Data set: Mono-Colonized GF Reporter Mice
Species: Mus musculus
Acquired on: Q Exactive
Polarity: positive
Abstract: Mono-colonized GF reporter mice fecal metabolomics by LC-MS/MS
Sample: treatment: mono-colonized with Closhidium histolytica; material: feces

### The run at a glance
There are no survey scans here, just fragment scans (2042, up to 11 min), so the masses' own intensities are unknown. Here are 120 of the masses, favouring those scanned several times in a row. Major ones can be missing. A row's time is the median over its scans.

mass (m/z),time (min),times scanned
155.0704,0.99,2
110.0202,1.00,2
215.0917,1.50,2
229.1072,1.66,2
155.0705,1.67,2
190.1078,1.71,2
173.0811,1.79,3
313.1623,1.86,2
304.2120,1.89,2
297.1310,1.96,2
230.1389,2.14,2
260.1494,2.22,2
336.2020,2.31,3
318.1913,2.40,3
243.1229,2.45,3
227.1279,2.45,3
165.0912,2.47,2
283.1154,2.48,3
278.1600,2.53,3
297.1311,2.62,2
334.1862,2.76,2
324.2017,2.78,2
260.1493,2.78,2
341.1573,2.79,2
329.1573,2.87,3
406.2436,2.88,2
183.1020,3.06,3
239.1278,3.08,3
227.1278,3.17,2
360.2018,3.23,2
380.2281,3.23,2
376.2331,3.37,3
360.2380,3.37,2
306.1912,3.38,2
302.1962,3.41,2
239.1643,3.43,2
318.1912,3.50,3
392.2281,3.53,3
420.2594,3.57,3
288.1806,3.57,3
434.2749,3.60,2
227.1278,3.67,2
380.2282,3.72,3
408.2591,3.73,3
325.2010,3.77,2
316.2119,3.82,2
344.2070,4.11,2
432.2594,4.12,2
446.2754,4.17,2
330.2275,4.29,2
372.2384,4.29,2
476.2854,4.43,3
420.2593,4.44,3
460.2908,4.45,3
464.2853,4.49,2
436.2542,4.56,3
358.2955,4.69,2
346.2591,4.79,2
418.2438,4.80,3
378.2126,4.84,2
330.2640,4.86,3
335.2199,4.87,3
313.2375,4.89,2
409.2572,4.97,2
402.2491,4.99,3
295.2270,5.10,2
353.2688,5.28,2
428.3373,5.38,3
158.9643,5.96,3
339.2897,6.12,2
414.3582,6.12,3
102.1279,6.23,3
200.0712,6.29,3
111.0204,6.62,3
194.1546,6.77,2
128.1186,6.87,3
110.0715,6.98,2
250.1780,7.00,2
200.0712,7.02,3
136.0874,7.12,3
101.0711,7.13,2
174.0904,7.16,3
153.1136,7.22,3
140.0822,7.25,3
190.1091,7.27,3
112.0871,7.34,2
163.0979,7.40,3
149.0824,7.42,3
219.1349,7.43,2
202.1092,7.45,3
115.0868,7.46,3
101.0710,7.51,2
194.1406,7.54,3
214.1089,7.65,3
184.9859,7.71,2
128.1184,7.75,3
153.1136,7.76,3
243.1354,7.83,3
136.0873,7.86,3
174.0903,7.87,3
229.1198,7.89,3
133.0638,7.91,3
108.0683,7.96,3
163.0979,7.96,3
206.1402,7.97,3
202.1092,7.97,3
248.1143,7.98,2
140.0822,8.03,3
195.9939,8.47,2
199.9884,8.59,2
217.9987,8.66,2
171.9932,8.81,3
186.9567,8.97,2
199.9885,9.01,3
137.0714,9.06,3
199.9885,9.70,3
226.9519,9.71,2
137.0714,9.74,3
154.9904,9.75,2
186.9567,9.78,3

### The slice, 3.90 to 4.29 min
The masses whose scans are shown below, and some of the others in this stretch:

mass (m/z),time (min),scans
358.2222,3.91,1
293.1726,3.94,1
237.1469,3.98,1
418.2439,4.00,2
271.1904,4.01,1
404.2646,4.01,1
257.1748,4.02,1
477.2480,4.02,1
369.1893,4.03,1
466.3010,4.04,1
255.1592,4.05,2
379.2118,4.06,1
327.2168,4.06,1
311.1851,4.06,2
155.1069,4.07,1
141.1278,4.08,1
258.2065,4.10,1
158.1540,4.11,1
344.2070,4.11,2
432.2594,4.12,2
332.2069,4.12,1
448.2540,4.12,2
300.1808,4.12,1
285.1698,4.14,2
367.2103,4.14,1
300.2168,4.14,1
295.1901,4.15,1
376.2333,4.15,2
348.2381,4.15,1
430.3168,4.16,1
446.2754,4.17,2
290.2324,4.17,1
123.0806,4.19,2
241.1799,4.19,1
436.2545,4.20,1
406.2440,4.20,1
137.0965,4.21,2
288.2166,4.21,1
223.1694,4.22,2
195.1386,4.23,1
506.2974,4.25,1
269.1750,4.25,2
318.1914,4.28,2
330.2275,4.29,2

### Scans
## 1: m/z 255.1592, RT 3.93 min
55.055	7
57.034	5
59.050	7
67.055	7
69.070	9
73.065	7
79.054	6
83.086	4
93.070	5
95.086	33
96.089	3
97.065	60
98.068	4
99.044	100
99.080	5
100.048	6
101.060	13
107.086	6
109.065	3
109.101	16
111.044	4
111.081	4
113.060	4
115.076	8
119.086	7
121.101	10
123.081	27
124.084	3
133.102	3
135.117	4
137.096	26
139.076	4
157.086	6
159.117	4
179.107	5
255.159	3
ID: Composition C14H23O4+; not identified further. Estimated probability 0.99.
Fragment ions:
- m/z 255.159 C14H23O4+ (precursor)
- m/z 179.107 C11H15O2+ loss of C3H8O2
- m/z 159.117 C12H15+
- m/z 157.086 C8H13O3+ loss of C6H10O
- m/z 119.086 C9H11+
- m/z 115.076 C6H11O2+
- m/z 113.060 C6H9O2+
- m/z 111.044 C6H7O2+
- m/z 109.101 C8H13+
- m/z 107.086 C8H11+
- m/z 101.060 C5H9O2+
- m/z 99.080 C6H11O+
- m/z 99.044 C5H7O2+
- m/z 97.065 C6H9O+
- m/z 95.086 C7H11+
- m/z 93.070 C7H9+
- m/z 83.086 C6H11+
- m/z 79.054 C6H7+
- m/z 73.065 C4H9O+
- m/z 69.070 C5H9+
- m/z 67.055 C5H7+
- m/z 59.050 C3H7O+
- m/z 57.034 C3H5O+
- m/z 55.055 C4H7+

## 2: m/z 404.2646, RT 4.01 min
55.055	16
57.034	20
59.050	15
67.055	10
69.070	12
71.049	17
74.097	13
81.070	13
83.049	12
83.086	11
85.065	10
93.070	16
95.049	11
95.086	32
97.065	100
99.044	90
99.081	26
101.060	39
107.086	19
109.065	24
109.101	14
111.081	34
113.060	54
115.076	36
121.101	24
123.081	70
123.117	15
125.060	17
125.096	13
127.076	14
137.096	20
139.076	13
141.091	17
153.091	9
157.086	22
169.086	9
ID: Likely formula C20H34O7 ([M+NH4]+, ion C20H38NO7+). Estimated probability 0.96.
Fragment ions:
- m/z 169.086 C9H13O3+
- m/z 157.086 C8H13O3+
- m/z 153.091 C9H13O2+
- m/z 141.091 C8H13O2+
- m/z 139.076 C8H11O2+
- m/z 127.076 C7H11O2+
- m/z 125.096 C8H13O+
- m/z 125.060 C7H9O2+
- m/z 123.117 C9H15+
- m/z 115.076 C6H11O2+
- m/z 113.060 C6H9O2+
- m/z 111.081 C7H11O+
- m/z 109.101 C8H13+
- m/z 109.065 C7H9O+
- m/z 107.086 C8H11+
- m/z 101.060 C5H9O2+
- m/z 99.081 C6H11O+
- m/z 99.044 C5H7O2+
- m/z 97.065 C6H9O+
- m/z 95.086 C7H11+
- m/z 95.049 C6H7O+
- m/z 93.070 C7H9+
- m/z 85.065 C5H9O+
- m/z 83.086 C6H11+
- m/z 83.049 C5H7O+
- m/z 81.070 C6H9+
- m/z 71.049 C4H7O+
- m/z 69.070 C5H9+
- m/z 67.055 C5H7+
- m/z 59.050 C3H7O+
- m/z 57.034 C3H5O+
- m/z 55.055 C4H7+

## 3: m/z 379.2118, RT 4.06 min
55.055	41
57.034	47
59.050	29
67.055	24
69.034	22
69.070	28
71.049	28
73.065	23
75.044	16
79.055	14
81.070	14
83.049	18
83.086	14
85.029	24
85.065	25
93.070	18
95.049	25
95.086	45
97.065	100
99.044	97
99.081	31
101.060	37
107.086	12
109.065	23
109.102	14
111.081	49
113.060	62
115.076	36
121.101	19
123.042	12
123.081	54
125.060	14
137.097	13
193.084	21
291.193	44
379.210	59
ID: Level 4: C21H31O6+.
Fragment ions:
- m/z 379.210 C21H31O6+ (precursor)
- m/z 125.060 C7H9O2+
- m/z 115.076 C6H11O2+
- m/z 113.060 C6H9O2+
- m/z 111.081 C7H11O+
- m/z 109.102 C8H13+
- m/z 109.065 C7H9O+
- m/z 107.086 C8H11+
- m/z 101.060 C5H9O2+
- m/z 99.081 C6H11O+
- m/z 99.044 C5H7O2+
- m/z 97.065 C6H9O+
- m/z 95.086 C7H11+
- m/z 95.049 C6H7O+
- m/z 93.070 C7H9+
- m/z 85.065 C5H9O+
- m/z 85.029 C4H5O2+
- m/z 83.086 C6H11+
- m/z 83.049 C5H7O+
- m/z 81.070 C6H9+
- m/z 79.055 C6H7+
- m/z 75.044 C3H7O2+
- m/z 73.065 C4H9O+
- m/z 71.049 C4H7O+
- m/z 69.070 C5H9+
- m/z 69.034 C4H5O+
- m/z 67.055 C5H7+
- m/z 59.050 C3H7O+
- m/z 57.034 C3H5O+
- m/z 55.055 C4H7+

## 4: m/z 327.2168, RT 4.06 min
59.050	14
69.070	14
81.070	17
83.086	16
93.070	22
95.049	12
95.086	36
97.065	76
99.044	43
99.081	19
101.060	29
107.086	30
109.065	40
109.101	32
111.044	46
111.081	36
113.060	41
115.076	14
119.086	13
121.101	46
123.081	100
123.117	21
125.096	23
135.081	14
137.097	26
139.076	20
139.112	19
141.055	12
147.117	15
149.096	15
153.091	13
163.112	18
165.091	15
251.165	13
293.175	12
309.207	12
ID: Likely formula C18H30O5 ([M+H]+, ion C18H31O5+). Estimated probability 0.79.
Fragment ions:
- m/z 309.207 C18H29O4+ loss of H2O
- m/z 293.175 C17H25O4+
- m/z 251.165 C15H23O3+ loss of C3H8O2
- m/z 165.091 C10H13O2+
- m/z 163.112 C11H15O+
- m/z 153.091 C9H13O2+
- m/z 149.096 C10H13O+
- m/z 147.117 C11H15+
- m/z 141.055 C7H9O3+
- m/z 139.112 C9H15O+
- m/z 139.076 C8H11O2+
- m/z 135.081 C9H11O+
- m/z 125.096 C8H13O+
- m/z 123.117 C9H15+
- m/z 119.086 C9H11+
- m/z 115.076 C6H11O2+
- m/z 113.060 C6H9O2+
- m/z 111.081 C7H11O+
- m/z 111.044 C6H7O2+
- m/z 109.101 C8H13+
- m/z 109.065 C7H9O+
- m/z 107.086 C8H11+
- m/z 101.060 C5H9O2+
- m/z 99.081 C6H11O+
- m/z 99.044 C5H7O2+
- m/z 97.065 C6H9O+
- m/z 95.086 C7H11+
- m/z 95.049 C6H7O+
- m/z 93.070 C7H9+
- m/z 83.086 C6H11+
- m/z 81.070 C6H9+
- m/z 69.070 C5H9+
- m/z 59.050 C3H7O+

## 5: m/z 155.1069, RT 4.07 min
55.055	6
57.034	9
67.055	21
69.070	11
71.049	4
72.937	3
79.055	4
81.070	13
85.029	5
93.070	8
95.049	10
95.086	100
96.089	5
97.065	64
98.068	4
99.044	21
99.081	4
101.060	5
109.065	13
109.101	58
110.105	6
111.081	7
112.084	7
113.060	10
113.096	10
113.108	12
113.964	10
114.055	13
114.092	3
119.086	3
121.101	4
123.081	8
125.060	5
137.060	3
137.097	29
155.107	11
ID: Composition C9H15O2+; not identified further. Estimated probability 1.00.
Fragment ions:
- m/z 155.107 C9H15O2+ (precursor)
- m/z 125.060 C7H9O2+ loss of C2H6
- m/z 113.096 C7H13O+ loss of C2H2O
- m/z 113.060 C6H9O2+ loss of C3H6
- m/z 111.081 C7H11O+ loss of C2H4O
- m/z 109.101 C8H13+ loss of CH2O2
- m/z 109.065 C7H9O+ loss of C2H6O
- m/z 101.060 C5H9O2+ loss of C4H6
- m/z 99.081 C6H11O+ loss of C3H4O
- m/z 99.044 C5H7O2+ loss of C4H8
- m/z 97.065 C6H9O+ loss of C3H6O
- m/z 95.086 C7H11+ loss of C2H4O2
- m/z 95.049 C6H7O+ loss of C3H8O
- m/z 93.070 C7H9+ loss of C2H6O2
- m/z 85.029 C4H5O2+ loss of C5H10
- m/z 81.070 C6H9+ loss of C3H6O2
- m/z 69.070 C5H9+ loss of C4H6O2
- m/z 67.055 C5H7+ loss of C4H8O2
- m/z 57.034 C3H5O+ loss of C6H10O
- m/z 55.055 C4H7+

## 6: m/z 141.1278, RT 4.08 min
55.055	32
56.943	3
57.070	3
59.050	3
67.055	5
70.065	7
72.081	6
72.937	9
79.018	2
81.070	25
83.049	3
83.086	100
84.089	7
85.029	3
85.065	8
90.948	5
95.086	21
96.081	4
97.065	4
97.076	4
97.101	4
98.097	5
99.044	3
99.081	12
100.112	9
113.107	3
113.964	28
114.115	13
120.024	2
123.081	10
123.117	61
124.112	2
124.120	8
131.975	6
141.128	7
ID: Likely formula C9H16O ([M+H]+, ion C9H17O+). Estimated probability 0.93.
Fragment ions:
- m/z 141.128 C9H17O+ (precursor)
- m/z 123.117 C9H15+ loss of H2O
- m/z 99.081 C6H11O+ loss of C3H6
- m/z 95.086 C7H11+ loss of C2H6O
- m/z 85.065 C5H9O+ loss of C4H8
- m/z 83.086 C6H11+ loss of C3H6O
- m/z 81.070 C6H9+ loss of C3H8O
- m/z 67.055 C5H7+ loss of C4H10O
- m/z 55.055 C4H7+ loss of C5H10O

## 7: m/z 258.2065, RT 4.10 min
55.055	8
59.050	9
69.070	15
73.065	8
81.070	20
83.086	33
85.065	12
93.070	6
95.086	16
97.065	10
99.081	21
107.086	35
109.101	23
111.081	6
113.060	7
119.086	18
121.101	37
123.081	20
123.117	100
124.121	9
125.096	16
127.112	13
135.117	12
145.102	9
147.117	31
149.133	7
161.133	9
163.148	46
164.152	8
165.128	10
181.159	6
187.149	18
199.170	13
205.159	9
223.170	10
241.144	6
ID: Likely formula C14H24O3 ([M+NH4]+, ion C14H28NO3+). Estimated probability 0.87.
Fragment ions:
- m/z 223.170 C14H23O2+ loss of H2O + NH3
- m/z 205.159 C14H21O+ loss of 2 H2O + NH3
- m/z 199.170 C12H23O2+ loss of C2H5NO
- m/z 187.149 C14H19+
- m/z 181.159 C12H21O+ loss of C2H7NO2
- m/z 165.128 C11H17O+
- m/z 163.148 C12H19+
- m/z 161.133 C12H17+
- m/z 149.133 C11H17+
- m/z 147.117 C11H15+
- m/z 145.102 C11H13+
- m/z 135.117 C10H15+
- m/z 127.112 C8H15O+
- m/z 125.096 C8H13O+
- m/z 123.117 C9H15+
- m/z 119.086 C9H11+
- m/z 113.060 C6H9O2+
- m/z 111.081 C7H11O+
- m/z 109.101 C8H13+
- m/z 107.086 C8H11+
- m/z 99.081 C6H11O+
- m/z 97.065 C6H9O+
- m/z 95.086 C7H11+
- m/z 93.070 C7H9+
- m/z 85.065 C5H9O+
- m/z 83.086 C6H11+
- m/z 81.070 C6H9+
- m/z 73.065 C4H9O+
- m/z 69.070 C5H9+
- m/z 59.050 C3H7O+
- m/z 55.055 C4H7+

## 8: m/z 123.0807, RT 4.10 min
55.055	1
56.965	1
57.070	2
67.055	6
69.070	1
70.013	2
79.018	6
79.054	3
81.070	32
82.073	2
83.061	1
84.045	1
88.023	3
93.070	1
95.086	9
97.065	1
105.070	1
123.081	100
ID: Composition C8H11O+; not identified further. Estimated probability 1.00.
Fragment ions:
- m/z 105.070 C8H9+ loss of H2O
- m/z 95.086 C7H11+ loss of CO
- m/z 81.070 C6H9+ loss of C2H2O
- m/z 79.054 C6H7+ loss of C2H4O
- m/z 79.018 C5H3O+ loss of C3H8
- m/z 67.055 C5H7+ loss of C3H4O
- m/z 57.070 C4H9+ loss of C4H2O

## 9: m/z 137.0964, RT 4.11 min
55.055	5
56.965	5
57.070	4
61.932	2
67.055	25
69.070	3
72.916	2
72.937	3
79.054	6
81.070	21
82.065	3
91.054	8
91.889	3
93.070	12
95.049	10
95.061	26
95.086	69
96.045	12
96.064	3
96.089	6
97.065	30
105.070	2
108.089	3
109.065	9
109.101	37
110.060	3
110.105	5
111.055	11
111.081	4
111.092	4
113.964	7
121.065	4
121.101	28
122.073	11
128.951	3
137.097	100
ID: Composition C9H13O+; not identified further. Estimated probability 1.00.
Fragment ions:
- m/z 122.073 C8H10O+•
- m/z 121.065 C8H9O+ loss of CH4
- m/z 111.081 C7H11O+ loss of C2H2
- m/z 109.101 C8H13+ loss of CO
- m/z 109.065 C7H9O+ loss of C2H4
- m/z 97.065 C6H9O+ loss of C3H4
- m/z 95.086 C7H11+ loss of C2H2O
- m/z 95.049 C6H7O+ loss of C3H6
- m/z 93.070 C7H9+ loss of C2H4O
- m/z 91.054 C7H7+ loss of C2H6O
- m/z 81.070 C6H9+ loss of C3H4O
- m/z 79.054 C6H7+ loss of C3H6O
- m/z 69.070 C5H9+ loss of C4H4O
- m/z 67.055 C5H7+ loss of C4H6O
- m/z 57.070 C4H9+ loss of C5H4O
- m/z 55.055 C4H7+ loss of C5H6O

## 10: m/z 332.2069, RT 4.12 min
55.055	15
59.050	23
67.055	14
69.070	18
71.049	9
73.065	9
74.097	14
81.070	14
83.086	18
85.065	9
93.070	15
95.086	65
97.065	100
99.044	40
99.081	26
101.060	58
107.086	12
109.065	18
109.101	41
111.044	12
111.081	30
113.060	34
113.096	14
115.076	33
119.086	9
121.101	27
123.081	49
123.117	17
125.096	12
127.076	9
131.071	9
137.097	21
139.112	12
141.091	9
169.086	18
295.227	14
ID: Likely formula C16H26O6 ([M+NH4]+, ion C16H30NO6+). Estimated probability 0.91.
Fragment ions:
- m/z 169.086 C9H13O3+
- m/z 141.091 C8H13O2+
- m/z 139.112 C9H15O+
- m/z 131.071 C6H11O3+
- m/z 127.076 C7H11O2+
- m/z 125.096 C8H13O+
- m/z 123.117 C9H15+
- m/z 119.086 C9H11+
- m/z 115.076 C6H11O2+
- m/z 113.096 C7H13O+
- m/z 113.060 C6H9O2+
- m/z 111.081 C7H11O+
- m/z 111.044 C6H7O2+
- m/z 109.101 C8H13+
- m/z 109.065 C7H9O+
- m/z 107.086 C8H11+
- m/z 101.060 C5H9O2+
- m/z 99.081 C6H11O+
- m/z 99.044 C5H7O2+
- m/z 97.065 C6H9O+
- m/z 95.086 C7H11+
- m/z 93.070 C7H9+
- m/z 85.065 C5H9O+
- m/z 83.086 C6H11+
- m/z 81.070 C6H9+
- m/z 73.065 C4H9O+
- m/z 71.049 C4H7O+
- m/z 69.070 C5H9+
- m/z 67.055 C5H7+
- m/z 59.050 C3H7O+
- m/z 55.055 C4H7+

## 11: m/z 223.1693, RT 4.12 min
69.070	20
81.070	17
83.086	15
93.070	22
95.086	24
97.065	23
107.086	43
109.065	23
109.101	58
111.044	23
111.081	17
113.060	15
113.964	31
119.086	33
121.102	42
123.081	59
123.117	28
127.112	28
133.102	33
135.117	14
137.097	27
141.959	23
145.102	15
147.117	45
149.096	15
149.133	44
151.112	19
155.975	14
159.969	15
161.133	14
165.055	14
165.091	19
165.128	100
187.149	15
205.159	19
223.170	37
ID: Composition C14H23O2+; not identified further. Estimated probability 1.00.
Fragment ions:
- m/z 223.170 C14H23O2+ (precursor)
- m/z 205.159 C14H21O+ loss of H2O
- m/z 187.149 C14H19+ loss of 2 H2O
- m/z 165.128 C11H17O+ loss of C3H6O
- m/z 165.091 C10H13O2+ loss of C4H10
- m/z 161.133 C12H17+ loss of C2H6O2
- m/z 151.112 C10H15O+ loss of C4H8O
- m/z 149.133 C11H17+ loss of C3H6O2
- m/z 149.096 C10H13O+ loss of C4H10O
- m/z 147.117 C11H15+ loss of C3H8O2
- m/z 145.102 C11H13+
- m/z 135.117 C10H15+ loss of C4H8O2
- m/z 133.102 C10H13+ loss of C4H10O2
- m/z 127.112 C8H15O+ loss of C6H8O
- m/z 123.117 C9H15+
- m/z 119.086 C9H11+
- m/z 113.060 C6H9O2+
- m/z 111.081 C7H11O+
- m/z 111.044 C6H7O2+
- m/z 109.101 C8H13+
- m/z 109.065 C7H9O+
- m/z 107.086 C8H11+
- m/z 97.065 C6H9O+
- m/z 95.086 C7H11+
- m/z 93.070 C7H9+
- m/z 83.086 C6H11+
- m/z 81.070 C6H9+
- m/z 69.070 C5H9+

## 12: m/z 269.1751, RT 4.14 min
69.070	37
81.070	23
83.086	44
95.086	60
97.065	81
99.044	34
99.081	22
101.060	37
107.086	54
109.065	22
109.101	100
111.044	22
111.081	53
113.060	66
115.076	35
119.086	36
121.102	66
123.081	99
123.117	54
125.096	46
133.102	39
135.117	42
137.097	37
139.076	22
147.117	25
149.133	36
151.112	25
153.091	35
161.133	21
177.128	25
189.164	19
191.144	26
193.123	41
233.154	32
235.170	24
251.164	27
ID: Composition C15H25O4+; not identified further. Estimated probability 1.00.
Fragment ions:
- m/z 251.164 C15H23O3+ loss of H2O
- m/z 233.154 C15H21O2+ loss of 2 H2O
- m/z 193.123 C12H17O2+ loss of C3H8O2
- m/z 191.144 C13H19O+ loss of C2H6O3
- m/z 189.164 C14H21+ loss of CH4O4
- m/z 177.128 C12H17O+ loss of C3H8O3
- m/z 161.133 C12H17+
- m/z 153.091 C9H13O2+
- m/z 151.112 C10H15O+
- m/z 149.133 C11H17+
- m/z 147.117 C11H15+
- m/z 139.076 C8H11O2+
- m/z 135.117 C10H15+
- m/z 133.102 C10H13+
- m/z 125.096 C8H13O+
- m/z 123.117 C9H15+
- m/z 119.086 C9H11+
- m/z 115.076 C6H11O2+
- m/z 113.060 C6H9O2+
- m/z 111.081 C7H11O+
- m/z 111.044 C6H7O2+
- m/z 109.101 C8H13+
- m/z 109.065 C7H9O+
- m/z 107.086 C8H11+
- m/z 101.060 C5H9O2+
- m/z 99.081 C6H11O+
- m/z 99.044 C5H7O2+
- m/z 97.065 C6H9O+
- m/z 95.086 C7H11+
- m/z 83.086 C6H11+
- m/z 81.070 C6H9+
- m/z 69.070 C5H9+

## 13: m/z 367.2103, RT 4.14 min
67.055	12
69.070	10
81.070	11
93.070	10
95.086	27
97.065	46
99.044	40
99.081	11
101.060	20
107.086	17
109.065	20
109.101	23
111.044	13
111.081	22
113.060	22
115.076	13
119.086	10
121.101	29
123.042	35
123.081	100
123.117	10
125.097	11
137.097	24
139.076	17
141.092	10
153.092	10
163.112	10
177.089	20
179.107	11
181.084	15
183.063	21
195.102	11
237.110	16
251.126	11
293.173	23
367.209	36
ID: Likely formula C18H32O6 ([M+Na]+, ion C18H32NaO6+). This ion alone may not settle the call. Estimated probability 0.88.
Fragment ions:
- m/z 367.209 C18H32NaO6+ (precursor)
- m/z 293.173 C15H26NaO4+ loss of C3H6O2
- m/z 251.126 C12H20NaO4+
- m/z 237.110 C11H18NaO4+
- m/z 195.102 C11H15O3+
- m/z 183.063 C7H12NaO4+
- m/z 181.084 C8H14NaO3+
- m/z 179.107 C11H15O2+
- m/z 177.089 C9H14NaO2+
- m/z 163.112 C11H15O+
- m/z 153.092 C9H13O2+
- m/z 141.092 C8H13O2+
- m/z 139.076 C8H11O2+
- m/z 125.097 C8H13O+
- m/z 123.117 C9H15+
- m/z 123.042 C5H8NaO2+
- m/z 119.086 C9H11+
- m/z 115.076 C6H11O2+
- m/z 113.060 C6H9O2+
- m/z 111.081 C7H11O+
- m/z 111.044 C6H7O2+
- m/z 109.101 C8H13+
- m/z 109.065 C7H9O+
- m/z 107.086 C8H11+
- m/z 101.060 C5H9O2+
- m/z 99.081 C6H11O+
- m/z 99.044 C5H7O2+
- m/z 97.065 C6H9O+
- m/z 95.086 C7H11+
- m/z 93.070 C7H9+
- m/z 81.070 C6H9+
- m/z 69.070 C5H9+
- m/z 67.055 C5H7+

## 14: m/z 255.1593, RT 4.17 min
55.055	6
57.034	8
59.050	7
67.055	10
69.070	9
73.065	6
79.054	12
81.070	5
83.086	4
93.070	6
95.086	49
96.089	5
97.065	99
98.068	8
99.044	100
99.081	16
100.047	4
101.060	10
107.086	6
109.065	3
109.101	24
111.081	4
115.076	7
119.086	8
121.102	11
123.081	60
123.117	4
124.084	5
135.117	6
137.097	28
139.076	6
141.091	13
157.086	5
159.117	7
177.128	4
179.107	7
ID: Composition C14H23O4+; not identified further. Estimated probability 0.99.
Fragment ions:
- m/z 179.107 C11H15O2+ loss of C3H8O2
- m/z 159.117 C12H15+
- m/z 157.086 C8H13O3+ loss of C6H10O
- m/z 141.091 C8H13O2+
- m/z 139.076 C8H11O2+
- m/z 135.117 C10H15+
- m/z 119.086 C9H11+
- m/z 115.076 C6H11O2+
- m/z 111.081 C7H11O+
- m/z 109.101 C8H13+
- m/z 107.086 C8H11+
- m/z 101.060 C5H9O2+
- m/z 99.081 C6H11O+
- m/z 99.044 C5H7O2+
- m/z 97.065 C6H9O+
- m/z 95.086 C7H11+
- m/z 93.070 C7H9+
- m/z 81.070 C6H9+
- m/z 79.054 C6H7+
- m/z 73.065 C4H9O+
- m/z 69.070 C5H9+
- m/z 67.055 C5H7+
- m/z 59.050 C3H7O+
- m/z 57.034 C3H5O+
- m/z 55.055 C4H7+

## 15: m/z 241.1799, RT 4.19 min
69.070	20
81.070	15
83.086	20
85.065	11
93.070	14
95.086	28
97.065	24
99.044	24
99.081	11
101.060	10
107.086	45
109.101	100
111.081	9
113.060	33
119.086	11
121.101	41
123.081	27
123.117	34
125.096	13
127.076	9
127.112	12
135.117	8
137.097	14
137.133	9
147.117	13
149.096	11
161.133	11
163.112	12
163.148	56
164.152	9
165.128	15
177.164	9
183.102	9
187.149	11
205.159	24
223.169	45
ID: Level 3: related to the [M+H]+ ion of 7-methylidene-10-oxo-4-propan-2-ylundec-5-enoic acid, C=C(C=CC(CCC(=O)O)C(C)C)CCC(C)=O, with -C (-12.0000 Da). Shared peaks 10, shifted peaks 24. Likely C14H24O3, observed as [M+H]+. The link is tentative.
Fragment ions:
- m/z 223.169 C14H23O2+ loss of H2O
- m/z 205.159 C14H21O+ loss of 2 H2O
- m/z 187.149 C14H19+ loss of 3 H2O
- m/z 177.164 C13H21+ loss of CH2O2 + H2O
- m/z 165.128 C11H17O+ loss of C3H8O2
- m/z 163.148 C12H19+ loss of C2H6O3
- m/z 163.112 C11H15O+
- m/z 161.133 C12H17+
- m/z 147.117 C11H15+
- m/z 137.133 C10H17+
- m/z 135.117 C10H15+
- m/z 127.112 C8H15O+
- m/z 127.076 C7H11O2+
- m/z 125.096 C8H13O+
- m/z 123.117 C9H15+
- m/z 119.086 C9H11+
- m/z 111.081 C7H11O+
- m/z 109.101 C8H13+
- m/z 107.086 C8H11+
- m/z 101.060 C5H9O2+
- m/z 99.081 C6H11O+
- m/z 99.044 C5H7O2+
- m/z 97.065 C6H9O+
- m/z 95.086 C7H11+
- m/z 93.070 C7H9+
- m/z 85.065 C5H9O+
- m/z 83.086 C6H11+
- m/z 81.070 C6H9+
- m/z 69.070 C5H9+

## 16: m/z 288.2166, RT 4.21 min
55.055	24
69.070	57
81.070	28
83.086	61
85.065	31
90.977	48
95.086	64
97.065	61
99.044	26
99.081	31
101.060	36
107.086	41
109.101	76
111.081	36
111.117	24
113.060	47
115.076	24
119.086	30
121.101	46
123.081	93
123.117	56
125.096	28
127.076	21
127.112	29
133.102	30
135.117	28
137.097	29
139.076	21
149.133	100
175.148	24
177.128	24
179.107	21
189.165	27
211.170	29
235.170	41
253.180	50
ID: Likely formula C15H26O4 ([M+NH4]+, ion C15H30NO4+). Estimated probability 0.98.
Fragment ions:
- m/z 253.180 C15H25O3+ loss of H2O + NH3
- m/z 235.170 C15H23O2+ loss of 2 H2O + NH3
- m/z 211.170 C13H23O2+ loss of C2H7NO2
- m/z 189.165 C14H21+
- m/z 177.128 C12H17O+
- m/z 175.148 C13H19+
- m/z 149.133 C11H17+
- m/z 139.076 C8H11O2+
- m/z 135.117 C10H15+
- m/z 133.102 C10H13+
- m/z 127.112 C8H15O+
- m/z 127.076 C7H11O2+
- m/z 125.096 C8H13O+
- m/z 123.117 C9H15+
- m/z 119.086 C9H11+
- m/z 115.076 C6H11O2+
- m/z 113.060 C6H9O2+
- m/z 111.117 C8H15+
- m/z 111.081 C7H11O+
- m/z 109.101 C8H13+
- m/z 107.086 C8H11+
- m/z 101.060 C5H9O2+
- m/z 99.081 C6H11O+
- m/z 99.044 C5H7O2+
- m/z 97.065 C6H9O+
- m/z 95.086 C7H11+
- m/z 85.065 C5H9O+
- m/z 83.086 C6H11+
- m/z 81.070 C6H9+
- m/z 69.070 C5H9+
- m/z 55.055 C4H7+

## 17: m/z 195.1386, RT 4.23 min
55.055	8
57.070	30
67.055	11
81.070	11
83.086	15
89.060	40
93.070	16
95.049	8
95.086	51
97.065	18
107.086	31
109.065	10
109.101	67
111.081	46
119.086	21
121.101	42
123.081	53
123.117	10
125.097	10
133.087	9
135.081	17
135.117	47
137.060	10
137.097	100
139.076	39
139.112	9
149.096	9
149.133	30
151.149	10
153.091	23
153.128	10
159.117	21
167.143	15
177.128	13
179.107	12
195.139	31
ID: Likely formula C12H18O2 ([M+H]+, ion C12H19O2+). Estimated probability 0.88.
Fragment ions:
- m/z 195.139 C12H19O2+ (precursor)
- m/z 179.107 C11H15O2+ loss of CH4
- m/z 177.128 C12H17O+ loss of H2O
- m/z 167.143 C11H19O+ loss of CO
- m/z 159.117 C12H15+ loss of 2 H2O
- m/z 153.128 C10H17O+ loss of C2H2O
- m/z 153.091 C9H13O2+ loss of C3H6
- m/z 151.149 C11H19+ loss of CO2
- m/z 149.133 C11H17+ loss of CH2O2
- m/z 149.096 C10H13O+ loss of C2H6O
- m/z 139.112 C9H15O+ loss of C3H4O
- m/z 139.076 C8H11O2+ loss of C4H8
- m/z 137.060 C8H9O2+ loss of C4H10
- m/z 135.117 C10H15+ loss of C2H4O2
- m/z 135.081 C9H11O+ loss of C3H8O
- m/z 125.097 C8H13O+ loss of C4H6O
- m/z 123.117 C9H15+ loss of C3H4O2
- m/z 119.086 C9H11+ loss of C3H8O2
- m/z 111.081 C7H11O+ loss of C5H8O
- m/z 109.101 C8H13+ loss of C4H6O2
- m/z 109.065 C7H9O+ loss of C5H10O
- m/z 107.086 C8H11+ loss of C4H8O2
- m/z 97.065 C6H9O+ loss of C6H10O
- m/z 95.086 C7H11+
- m/z 95.049 C6H7O+
- m/z 93.070 C7H9+
- m/z 83.086 C6H11+
- m/z 81.070 C6H9+
- m/z 67.055 C5H7+
- m/z 57.070 C4H9+
- m/z 55.055 C4H7+

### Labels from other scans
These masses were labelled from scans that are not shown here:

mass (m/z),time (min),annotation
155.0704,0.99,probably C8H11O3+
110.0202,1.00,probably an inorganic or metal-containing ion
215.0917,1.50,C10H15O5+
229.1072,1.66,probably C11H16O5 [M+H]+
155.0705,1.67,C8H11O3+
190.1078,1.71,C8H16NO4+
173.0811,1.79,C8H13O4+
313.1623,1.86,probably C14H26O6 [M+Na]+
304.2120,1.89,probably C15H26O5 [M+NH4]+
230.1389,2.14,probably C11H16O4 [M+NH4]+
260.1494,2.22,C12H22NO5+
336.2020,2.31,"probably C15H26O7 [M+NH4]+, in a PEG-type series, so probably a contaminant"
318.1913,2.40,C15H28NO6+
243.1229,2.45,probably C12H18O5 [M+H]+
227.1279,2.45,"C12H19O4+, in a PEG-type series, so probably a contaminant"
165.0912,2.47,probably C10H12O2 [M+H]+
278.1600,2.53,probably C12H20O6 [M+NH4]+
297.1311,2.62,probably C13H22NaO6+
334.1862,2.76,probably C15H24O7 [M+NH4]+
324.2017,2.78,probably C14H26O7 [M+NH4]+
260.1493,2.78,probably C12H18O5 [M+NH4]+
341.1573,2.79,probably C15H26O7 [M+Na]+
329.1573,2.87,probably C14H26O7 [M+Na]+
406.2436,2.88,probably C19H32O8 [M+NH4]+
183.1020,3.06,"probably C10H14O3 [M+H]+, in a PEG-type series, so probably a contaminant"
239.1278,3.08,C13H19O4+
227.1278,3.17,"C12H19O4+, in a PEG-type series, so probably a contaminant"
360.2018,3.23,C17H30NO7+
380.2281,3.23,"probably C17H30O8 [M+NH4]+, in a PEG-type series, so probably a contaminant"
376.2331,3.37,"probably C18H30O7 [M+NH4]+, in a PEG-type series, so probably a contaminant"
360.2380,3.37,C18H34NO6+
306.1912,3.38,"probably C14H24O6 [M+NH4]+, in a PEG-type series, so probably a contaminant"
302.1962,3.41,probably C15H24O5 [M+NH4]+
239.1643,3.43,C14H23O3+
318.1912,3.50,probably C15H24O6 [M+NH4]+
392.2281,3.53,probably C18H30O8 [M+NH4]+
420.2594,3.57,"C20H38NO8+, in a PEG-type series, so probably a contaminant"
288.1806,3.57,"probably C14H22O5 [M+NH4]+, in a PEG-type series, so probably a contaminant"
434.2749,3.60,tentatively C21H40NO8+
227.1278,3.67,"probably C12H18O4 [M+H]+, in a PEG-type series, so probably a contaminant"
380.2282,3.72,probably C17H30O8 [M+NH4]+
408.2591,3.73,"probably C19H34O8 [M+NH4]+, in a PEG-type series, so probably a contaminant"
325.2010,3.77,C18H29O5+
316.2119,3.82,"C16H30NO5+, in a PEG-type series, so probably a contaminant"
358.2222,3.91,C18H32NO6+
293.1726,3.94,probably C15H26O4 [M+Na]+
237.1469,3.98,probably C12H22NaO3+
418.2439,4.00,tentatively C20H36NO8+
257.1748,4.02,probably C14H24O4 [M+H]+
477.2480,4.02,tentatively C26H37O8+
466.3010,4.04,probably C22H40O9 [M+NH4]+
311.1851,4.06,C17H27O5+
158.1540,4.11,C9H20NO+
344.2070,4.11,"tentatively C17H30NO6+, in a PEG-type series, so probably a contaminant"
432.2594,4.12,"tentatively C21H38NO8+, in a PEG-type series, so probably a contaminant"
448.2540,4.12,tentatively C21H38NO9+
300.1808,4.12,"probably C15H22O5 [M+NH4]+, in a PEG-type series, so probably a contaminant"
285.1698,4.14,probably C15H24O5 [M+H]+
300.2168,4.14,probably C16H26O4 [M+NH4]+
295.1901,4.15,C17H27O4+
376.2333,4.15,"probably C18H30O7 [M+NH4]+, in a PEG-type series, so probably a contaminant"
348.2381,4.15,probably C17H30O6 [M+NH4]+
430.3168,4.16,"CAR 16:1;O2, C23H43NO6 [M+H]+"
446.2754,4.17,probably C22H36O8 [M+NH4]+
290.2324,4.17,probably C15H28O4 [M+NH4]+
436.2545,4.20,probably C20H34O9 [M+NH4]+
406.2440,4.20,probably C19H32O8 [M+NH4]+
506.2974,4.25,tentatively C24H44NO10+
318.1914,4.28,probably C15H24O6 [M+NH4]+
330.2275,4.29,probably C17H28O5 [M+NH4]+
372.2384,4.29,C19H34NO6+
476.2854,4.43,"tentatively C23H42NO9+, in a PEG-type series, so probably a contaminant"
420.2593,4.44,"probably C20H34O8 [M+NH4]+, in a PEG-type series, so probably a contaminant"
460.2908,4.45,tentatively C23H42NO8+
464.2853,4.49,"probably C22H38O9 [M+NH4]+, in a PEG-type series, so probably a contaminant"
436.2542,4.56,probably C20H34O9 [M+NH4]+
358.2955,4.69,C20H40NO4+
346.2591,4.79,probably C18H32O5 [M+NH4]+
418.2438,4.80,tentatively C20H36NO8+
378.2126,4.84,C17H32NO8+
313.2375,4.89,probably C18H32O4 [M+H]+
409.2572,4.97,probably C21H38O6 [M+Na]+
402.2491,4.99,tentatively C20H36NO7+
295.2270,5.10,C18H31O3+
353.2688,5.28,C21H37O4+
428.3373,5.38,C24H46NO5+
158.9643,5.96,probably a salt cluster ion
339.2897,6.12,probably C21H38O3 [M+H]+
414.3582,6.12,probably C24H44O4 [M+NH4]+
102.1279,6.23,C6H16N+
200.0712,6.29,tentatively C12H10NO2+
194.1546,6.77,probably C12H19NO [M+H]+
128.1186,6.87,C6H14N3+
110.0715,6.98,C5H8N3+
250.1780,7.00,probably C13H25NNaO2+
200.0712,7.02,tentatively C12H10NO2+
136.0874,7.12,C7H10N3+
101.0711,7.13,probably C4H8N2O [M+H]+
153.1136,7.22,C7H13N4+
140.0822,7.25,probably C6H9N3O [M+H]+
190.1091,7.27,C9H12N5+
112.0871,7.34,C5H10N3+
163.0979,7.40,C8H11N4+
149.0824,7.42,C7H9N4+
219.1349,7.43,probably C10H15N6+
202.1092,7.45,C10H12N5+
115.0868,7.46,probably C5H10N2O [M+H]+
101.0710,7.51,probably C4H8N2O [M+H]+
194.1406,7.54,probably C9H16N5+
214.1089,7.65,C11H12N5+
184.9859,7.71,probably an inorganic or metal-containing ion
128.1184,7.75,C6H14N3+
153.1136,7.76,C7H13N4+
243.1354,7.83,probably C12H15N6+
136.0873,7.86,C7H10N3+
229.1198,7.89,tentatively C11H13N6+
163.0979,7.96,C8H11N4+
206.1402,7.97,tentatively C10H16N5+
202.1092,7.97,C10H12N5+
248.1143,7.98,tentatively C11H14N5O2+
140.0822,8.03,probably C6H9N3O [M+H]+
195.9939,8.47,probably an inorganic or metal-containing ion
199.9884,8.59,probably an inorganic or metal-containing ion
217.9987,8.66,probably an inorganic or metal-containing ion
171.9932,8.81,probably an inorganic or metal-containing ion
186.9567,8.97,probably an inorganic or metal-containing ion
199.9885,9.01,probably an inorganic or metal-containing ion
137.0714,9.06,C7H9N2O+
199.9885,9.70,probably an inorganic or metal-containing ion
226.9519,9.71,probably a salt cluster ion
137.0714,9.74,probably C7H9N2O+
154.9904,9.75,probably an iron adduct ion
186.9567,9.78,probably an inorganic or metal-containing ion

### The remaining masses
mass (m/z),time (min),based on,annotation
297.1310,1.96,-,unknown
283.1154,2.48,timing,probably [M+Na]+ of the molecule that gives 278.1600 (C12H20O6)
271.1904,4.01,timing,probably [M+H]+ of the molecule that gives 293.1726 (C15H26O4)
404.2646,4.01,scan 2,"probably C20H34O7 [M+NH4]+, in a PEG-type series, so probably a contaminant"
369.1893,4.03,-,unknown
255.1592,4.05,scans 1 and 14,C14H23O4+
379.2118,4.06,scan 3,C21H31O6+
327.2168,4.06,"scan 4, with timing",probably [M+H-H2O]+ of the molecule that gives 367.2103 (C18H32O6)
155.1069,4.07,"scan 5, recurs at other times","C9H15O2+ (perhaps background, or a peak's tail)"
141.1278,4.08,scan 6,probably C9H16O [M+H]+
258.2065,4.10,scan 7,probably C14H24O3 [M+NH4]+
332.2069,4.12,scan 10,"probably C16H26O6 [M+NH4]+, in a PEG-type series, so probably a contaminant"
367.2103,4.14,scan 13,probably C18H32O6 [M+Na]+
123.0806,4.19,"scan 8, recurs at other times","C8H11O+ (perhaps background, or a peak's tail)"
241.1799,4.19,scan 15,probably C14H24O3 [M+H]+
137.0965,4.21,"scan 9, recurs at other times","C9H13O+ (perhaps background, or a peak's tail)"
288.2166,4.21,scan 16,probably C15H26O4 [M+NH4]+
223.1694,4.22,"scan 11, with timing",probably [M+H-H2O]+ of the molecule that gives 241.1799 (C14H24O3)
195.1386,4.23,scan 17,probably C12H18O2 [M+H]+
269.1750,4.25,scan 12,C15H25O4+
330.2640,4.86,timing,probably [M+NH4]+ of the molecule that gives 313.2375 (C18H32O4)
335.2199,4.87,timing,probably [M+Na]+ of the molecule that gives 313.2375 (C18H32O4)
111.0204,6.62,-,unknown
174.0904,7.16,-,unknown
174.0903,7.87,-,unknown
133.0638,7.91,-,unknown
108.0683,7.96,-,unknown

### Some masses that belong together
- At 2.53 min, 2 masses probably come from one molecule, C12H20O6: 278.1600 [M+NH4]+ and 283.1154 [M+Na]+.
- At 3.94 min, 2 masses probably come from one molecule, C15H26O4: 293.1726 [M+Na]+ and 271.1904 [M+H]+.
- At 4.14 min, 2 masses probably come from one molecule, C18H32O6: 367.2103 [M+Na]+ and 327.2168 [M+H-H2O]+.
- At 4.19 min, 2 masses probably come from one molecule, C14H24O3: 241.1799 [M+H]+ and 223.1694 [M+H-H2O]+.
- At 4.89 min, 3 masses probably come from one molecule, C18H32O4: 313.2375 [M+H]+, 335.2199 [M+Na]+ and 330.2640 [M+NH4]+.